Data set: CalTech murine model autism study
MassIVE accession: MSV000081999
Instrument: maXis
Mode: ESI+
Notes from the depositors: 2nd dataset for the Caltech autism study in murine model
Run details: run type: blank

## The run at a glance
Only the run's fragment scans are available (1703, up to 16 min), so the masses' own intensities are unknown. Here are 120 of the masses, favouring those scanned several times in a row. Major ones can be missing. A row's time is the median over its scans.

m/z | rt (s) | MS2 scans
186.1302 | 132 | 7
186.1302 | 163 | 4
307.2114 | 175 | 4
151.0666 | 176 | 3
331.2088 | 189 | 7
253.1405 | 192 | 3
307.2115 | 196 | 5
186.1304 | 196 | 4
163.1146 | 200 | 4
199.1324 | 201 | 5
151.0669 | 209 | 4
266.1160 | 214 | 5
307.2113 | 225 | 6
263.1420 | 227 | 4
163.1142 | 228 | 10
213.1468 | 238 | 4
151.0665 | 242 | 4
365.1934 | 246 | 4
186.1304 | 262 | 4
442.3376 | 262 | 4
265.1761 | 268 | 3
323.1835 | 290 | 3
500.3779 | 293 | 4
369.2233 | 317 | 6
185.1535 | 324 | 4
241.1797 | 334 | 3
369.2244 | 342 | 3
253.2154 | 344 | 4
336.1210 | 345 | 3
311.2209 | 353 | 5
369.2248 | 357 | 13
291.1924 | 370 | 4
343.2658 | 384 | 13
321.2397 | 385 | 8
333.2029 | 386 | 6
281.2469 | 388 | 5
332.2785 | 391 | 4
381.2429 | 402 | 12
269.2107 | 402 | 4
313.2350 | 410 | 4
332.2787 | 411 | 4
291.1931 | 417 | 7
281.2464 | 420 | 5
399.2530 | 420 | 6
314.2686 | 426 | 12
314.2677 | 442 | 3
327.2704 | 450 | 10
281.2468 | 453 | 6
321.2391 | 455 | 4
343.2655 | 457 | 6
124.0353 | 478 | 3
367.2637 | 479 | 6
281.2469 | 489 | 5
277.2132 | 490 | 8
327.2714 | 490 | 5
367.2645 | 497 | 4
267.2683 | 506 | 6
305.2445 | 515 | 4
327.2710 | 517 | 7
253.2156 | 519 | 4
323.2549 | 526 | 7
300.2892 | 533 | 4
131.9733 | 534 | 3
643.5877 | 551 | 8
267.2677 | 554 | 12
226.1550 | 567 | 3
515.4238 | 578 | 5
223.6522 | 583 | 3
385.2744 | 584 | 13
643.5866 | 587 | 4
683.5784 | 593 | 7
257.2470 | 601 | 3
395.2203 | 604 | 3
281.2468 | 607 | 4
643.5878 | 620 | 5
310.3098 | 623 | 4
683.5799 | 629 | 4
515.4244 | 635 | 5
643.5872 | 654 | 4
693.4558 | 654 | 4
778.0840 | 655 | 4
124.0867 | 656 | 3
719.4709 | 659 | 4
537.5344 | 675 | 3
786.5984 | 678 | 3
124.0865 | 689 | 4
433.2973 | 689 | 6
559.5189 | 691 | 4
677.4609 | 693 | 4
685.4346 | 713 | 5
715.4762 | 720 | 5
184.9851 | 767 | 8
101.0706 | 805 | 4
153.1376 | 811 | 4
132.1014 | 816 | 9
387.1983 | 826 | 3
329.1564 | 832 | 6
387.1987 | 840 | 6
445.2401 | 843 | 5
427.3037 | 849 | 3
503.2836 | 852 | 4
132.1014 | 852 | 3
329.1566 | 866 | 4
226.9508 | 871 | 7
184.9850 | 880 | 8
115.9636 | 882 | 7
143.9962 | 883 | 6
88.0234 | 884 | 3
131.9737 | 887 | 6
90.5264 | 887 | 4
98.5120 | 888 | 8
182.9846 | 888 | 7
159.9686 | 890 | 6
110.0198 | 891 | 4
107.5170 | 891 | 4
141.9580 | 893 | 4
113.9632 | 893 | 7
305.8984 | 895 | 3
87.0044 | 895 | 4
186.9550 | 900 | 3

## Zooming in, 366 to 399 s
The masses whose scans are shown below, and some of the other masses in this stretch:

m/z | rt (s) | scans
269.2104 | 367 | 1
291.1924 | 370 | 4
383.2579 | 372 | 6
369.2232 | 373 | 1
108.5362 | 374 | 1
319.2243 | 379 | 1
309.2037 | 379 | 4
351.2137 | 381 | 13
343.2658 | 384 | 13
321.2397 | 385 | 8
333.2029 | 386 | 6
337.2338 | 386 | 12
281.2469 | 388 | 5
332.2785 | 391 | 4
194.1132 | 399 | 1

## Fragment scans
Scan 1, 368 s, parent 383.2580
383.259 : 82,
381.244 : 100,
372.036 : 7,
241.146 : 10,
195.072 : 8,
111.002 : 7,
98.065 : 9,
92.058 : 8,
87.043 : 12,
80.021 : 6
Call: Tentative composition C25H35O3+.

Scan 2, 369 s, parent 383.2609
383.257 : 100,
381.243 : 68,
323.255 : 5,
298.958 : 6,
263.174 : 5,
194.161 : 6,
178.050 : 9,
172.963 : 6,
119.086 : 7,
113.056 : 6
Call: By mass alone: 119.086 C9H11+.

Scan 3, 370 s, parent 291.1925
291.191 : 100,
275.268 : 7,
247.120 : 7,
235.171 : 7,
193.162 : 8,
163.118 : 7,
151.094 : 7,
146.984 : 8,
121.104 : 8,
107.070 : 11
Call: Tentative composition C16H28NaO3+. This ion alone may not settle the call.

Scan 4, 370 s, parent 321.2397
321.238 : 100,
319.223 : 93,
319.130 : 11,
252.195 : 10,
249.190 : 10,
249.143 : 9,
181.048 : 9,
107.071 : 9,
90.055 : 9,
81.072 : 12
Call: By mass alone: 90.055 C3H8NO2+.

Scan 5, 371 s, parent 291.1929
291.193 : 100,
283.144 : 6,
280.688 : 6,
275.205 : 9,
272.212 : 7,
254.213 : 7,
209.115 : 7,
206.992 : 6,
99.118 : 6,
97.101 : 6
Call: Tentative composition C16H28NaO3+. This ion alone may not settle the call.

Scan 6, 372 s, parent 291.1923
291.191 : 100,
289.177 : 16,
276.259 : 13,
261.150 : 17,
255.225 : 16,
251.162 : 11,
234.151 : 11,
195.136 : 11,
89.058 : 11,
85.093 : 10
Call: Tentative composition C16H28NaO3+. This ion alone may not settle the call.

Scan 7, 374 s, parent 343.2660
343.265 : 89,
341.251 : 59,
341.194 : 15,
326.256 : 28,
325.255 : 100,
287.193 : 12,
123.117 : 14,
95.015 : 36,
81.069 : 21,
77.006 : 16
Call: Tentative composition C23H35O2+. A better scan would help confirm this.

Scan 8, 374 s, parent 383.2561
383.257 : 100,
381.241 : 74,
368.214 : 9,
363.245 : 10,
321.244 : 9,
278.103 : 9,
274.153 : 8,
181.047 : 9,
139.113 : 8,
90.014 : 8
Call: Tentative composition C23H36NaO3+. This ion alone may not settle the call.

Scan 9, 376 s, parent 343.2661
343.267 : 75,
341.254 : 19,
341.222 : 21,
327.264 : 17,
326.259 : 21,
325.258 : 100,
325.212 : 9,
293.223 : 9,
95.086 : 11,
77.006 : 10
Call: By mass alone: 95.086 C7H11+. Candidate ion formulas, none certain: C20H39O2S+ 0.15.

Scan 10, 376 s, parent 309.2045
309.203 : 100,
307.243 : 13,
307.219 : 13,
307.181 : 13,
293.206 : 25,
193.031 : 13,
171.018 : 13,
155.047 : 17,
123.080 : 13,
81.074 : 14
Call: Tentative composition C18H29O4+. The call may need more than this one scan.

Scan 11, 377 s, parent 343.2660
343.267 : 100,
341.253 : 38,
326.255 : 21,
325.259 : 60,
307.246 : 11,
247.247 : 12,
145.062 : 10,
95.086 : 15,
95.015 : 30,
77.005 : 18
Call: Losses from the precursor: 2 H2O to 307.246. By mass alone: 95.086 C7H11+.

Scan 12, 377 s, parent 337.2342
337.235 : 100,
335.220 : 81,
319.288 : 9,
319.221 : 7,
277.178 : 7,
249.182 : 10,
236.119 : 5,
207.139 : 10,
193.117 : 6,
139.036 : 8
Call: Tentative composition C18H34NaO4+.

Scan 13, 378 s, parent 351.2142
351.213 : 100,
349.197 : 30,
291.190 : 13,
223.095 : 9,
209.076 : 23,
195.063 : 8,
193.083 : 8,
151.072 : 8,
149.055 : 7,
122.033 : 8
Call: No annotation.

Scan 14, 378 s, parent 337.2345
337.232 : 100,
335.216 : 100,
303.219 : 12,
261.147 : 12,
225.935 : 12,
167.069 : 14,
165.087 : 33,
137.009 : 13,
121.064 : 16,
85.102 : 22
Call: Tentative composition C18H34NaO4+. This ion alone may not settle the call.

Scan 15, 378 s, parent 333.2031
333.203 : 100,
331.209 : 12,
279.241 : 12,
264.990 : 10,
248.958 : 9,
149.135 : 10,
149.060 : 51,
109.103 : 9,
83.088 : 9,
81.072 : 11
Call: Tentative composition C18H30NaO4+. This ion alone may not settle the call.

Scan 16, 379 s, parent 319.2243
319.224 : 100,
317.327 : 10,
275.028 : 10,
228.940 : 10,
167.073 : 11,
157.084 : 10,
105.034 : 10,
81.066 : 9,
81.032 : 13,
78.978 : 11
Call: Tentative composition C18H32NaO3+. This ion alone may not settle the call.

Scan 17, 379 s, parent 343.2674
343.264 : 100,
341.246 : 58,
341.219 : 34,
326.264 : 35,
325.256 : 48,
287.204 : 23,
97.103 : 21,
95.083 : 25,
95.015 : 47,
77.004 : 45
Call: Losses from the precursor: H2O to 325.256, C4H8 to 287.204.

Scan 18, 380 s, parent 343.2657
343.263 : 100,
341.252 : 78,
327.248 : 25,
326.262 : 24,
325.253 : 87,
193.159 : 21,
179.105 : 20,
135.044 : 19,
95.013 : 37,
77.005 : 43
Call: Tentative composition C23H35O2+. A better scan would help confirm this. Much of the strong signal is not assigned to this ion.

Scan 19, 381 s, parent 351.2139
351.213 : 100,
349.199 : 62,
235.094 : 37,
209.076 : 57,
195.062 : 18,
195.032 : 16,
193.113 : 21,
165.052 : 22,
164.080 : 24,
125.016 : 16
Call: Unknown.

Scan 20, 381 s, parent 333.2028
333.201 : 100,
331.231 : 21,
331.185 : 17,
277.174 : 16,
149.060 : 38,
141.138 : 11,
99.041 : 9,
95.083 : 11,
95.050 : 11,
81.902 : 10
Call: Tentative composition C18H30NaO4+. This ion alone may not settle the call.

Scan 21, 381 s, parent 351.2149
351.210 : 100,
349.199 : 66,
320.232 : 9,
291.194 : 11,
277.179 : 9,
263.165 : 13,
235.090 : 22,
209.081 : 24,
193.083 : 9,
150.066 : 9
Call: Losses from the precursor: C2H4O2 to 291.194.

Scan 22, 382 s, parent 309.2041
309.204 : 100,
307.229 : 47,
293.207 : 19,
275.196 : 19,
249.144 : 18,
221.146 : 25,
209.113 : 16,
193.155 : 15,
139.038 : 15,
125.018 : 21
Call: Unknown.

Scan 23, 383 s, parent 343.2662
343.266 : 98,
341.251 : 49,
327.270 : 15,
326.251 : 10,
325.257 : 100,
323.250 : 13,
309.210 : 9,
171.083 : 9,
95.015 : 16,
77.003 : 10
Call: Tentative composition C20H39O2S+. Confidence 0.51.
Peak formulas, by exact mass: m/z 95.015 C2H7O2S+; m/z 171.083 C9H15OS+; m/z 325.257 C20H37OS+; m/z 343.266 C20H39O2S+ precursor

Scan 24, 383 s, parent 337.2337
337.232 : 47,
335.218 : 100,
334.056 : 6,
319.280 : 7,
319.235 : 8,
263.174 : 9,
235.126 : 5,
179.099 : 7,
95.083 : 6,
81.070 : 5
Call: Tentative composition C18H34NaO4+. The call may need more than this one scan.

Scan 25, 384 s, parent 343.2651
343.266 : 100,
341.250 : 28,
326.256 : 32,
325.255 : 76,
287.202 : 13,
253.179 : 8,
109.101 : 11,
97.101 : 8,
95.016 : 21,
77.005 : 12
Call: Tentative composition C23H35O2+. A better scan would help confirm this.

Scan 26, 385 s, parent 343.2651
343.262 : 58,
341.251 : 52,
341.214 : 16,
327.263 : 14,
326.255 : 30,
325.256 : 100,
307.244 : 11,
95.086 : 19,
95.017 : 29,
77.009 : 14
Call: Losses from the precursor: 2 H2O to 307.244. By mass alone: 95.086 C7H11+.

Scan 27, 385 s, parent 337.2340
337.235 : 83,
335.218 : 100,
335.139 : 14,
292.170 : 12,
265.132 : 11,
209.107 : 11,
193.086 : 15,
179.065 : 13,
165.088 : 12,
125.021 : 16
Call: No confident match or formula.

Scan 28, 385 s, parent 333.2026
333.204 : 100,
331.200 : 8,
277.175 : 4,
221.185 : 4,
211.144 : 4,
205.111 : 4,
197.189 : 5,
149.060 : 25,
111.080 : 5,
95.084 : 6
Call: Tentative composition C18H30NaO4+. This ion alone may not settle the call.

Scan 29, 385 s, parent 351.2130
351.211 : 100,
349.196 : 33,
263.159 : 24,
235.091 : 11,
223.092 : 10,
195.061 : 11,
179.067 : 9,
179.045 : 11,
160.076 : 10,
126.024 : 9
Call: Not annotated.

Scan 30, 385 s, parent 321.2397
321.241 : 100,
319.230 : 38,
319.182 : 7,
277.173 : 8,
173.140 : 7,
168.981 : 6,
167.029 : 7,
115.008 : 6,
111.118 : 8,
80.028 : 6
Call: Tentative composition C18H34NaO3+. This ion alone may not settle the call.

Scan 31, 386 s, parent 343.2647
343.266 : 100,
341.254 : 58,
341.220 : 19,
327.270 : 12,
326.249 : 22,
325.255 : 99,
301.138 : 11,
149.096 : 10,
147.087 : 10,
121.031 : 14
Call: Losses from the precursor: H2O to 325.255.

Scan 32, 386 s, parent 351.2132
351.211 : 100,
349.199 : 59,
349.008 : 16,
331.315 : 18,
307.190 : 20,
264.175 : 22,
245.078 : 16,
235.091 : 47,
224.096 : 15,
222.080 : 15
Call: Unknown.

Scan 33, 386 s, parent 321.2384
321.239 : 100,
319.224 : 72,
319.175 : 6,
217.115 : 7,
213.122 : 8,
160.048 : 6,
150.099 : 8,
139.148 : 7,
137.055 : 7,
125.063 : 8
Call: Tentative composition C18H34NaO3+. This ion alone may not settle the call.

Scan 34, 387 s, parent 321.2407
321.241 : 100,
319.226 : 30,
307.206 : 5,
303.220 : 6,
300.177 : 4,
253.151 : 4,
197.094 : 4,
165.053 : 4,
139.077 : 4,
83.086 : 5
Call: By mass alone: 83.086 C6H11+.

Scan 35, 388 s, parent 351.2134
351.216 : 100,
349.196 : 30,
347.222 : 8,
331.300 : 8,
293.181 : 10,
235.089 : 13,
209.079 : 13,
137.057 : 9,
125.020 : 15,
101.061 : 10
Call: By mass alone: 101.061 C5H9O2+.

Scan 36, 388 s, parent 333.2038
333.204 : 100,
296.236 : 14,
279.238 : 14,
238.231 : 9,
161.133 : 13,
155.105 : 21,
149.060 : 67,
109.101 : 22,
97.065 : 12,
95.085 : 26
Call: By mass alone: 161.133 C12H17+, 109.101 C8H13+.

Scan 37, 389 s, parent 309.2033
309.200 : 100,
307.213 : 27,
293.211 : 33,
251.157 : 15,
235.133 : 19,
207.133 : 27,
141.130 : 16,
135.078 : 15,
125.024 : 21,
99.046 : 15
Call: Not annotated.

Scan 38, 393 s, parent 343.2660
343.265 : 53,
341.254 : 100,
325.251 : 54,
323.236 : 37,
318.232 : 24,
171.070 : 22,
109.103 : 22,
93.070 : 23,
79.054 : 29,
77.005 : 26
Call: By mass alone: 93.070 C7H9+, 79.054 C6H7+.

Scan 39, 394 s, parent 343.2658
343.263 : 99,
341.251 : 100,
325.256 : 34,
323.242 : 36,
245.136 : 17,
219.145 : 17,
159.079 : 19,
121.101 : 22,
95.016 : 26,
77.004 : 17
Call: Losses from the precursor: H2O to 325.256. By mass alone: 121.101 C9H13+. Candidate ion formulas, none certain: C20H39O2S+ 0.10.

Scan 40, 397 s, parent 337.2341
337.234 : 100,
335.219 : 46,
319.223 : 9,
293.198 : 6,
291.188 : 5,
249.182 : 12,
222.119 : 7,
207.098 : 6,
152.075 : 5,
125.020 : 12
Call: Losses from the precursor: H2O to 319.223.

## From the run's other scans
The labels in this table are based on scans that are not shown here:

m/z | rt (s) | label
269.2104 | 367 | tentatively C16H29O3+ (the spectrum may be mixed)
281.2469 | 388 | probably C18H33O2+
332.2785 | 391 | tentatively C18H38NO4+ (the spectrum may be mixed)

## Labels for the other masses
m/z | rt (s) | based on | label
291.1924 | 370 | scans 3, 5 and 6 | tentatively C16H28NaO3+
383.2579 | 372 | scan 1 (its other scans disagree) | tentatively C25H35O3+
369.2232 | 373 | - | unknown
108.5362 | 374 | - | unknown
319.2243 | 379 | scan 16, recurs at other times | tentatively C18H32NaO3+ (perhaps background, or a peak's tail)
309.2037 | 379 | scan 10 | tentatively C18H29O4+
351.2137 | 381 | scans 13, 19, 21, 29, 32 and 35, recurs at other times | unknown (perhaps background, or a peak's tail)
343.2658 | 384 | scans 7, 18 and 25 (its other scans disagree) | tentatively C23H35O2+
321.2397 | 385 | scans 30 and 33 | tentatively C18H34NaO3+
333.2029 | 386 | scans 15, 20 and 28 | tentatively C18H30NaO4+
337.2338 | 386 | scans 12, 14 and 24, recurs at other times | tentatively C18H34NaO4+ (perhaps background, or a peak's tail)
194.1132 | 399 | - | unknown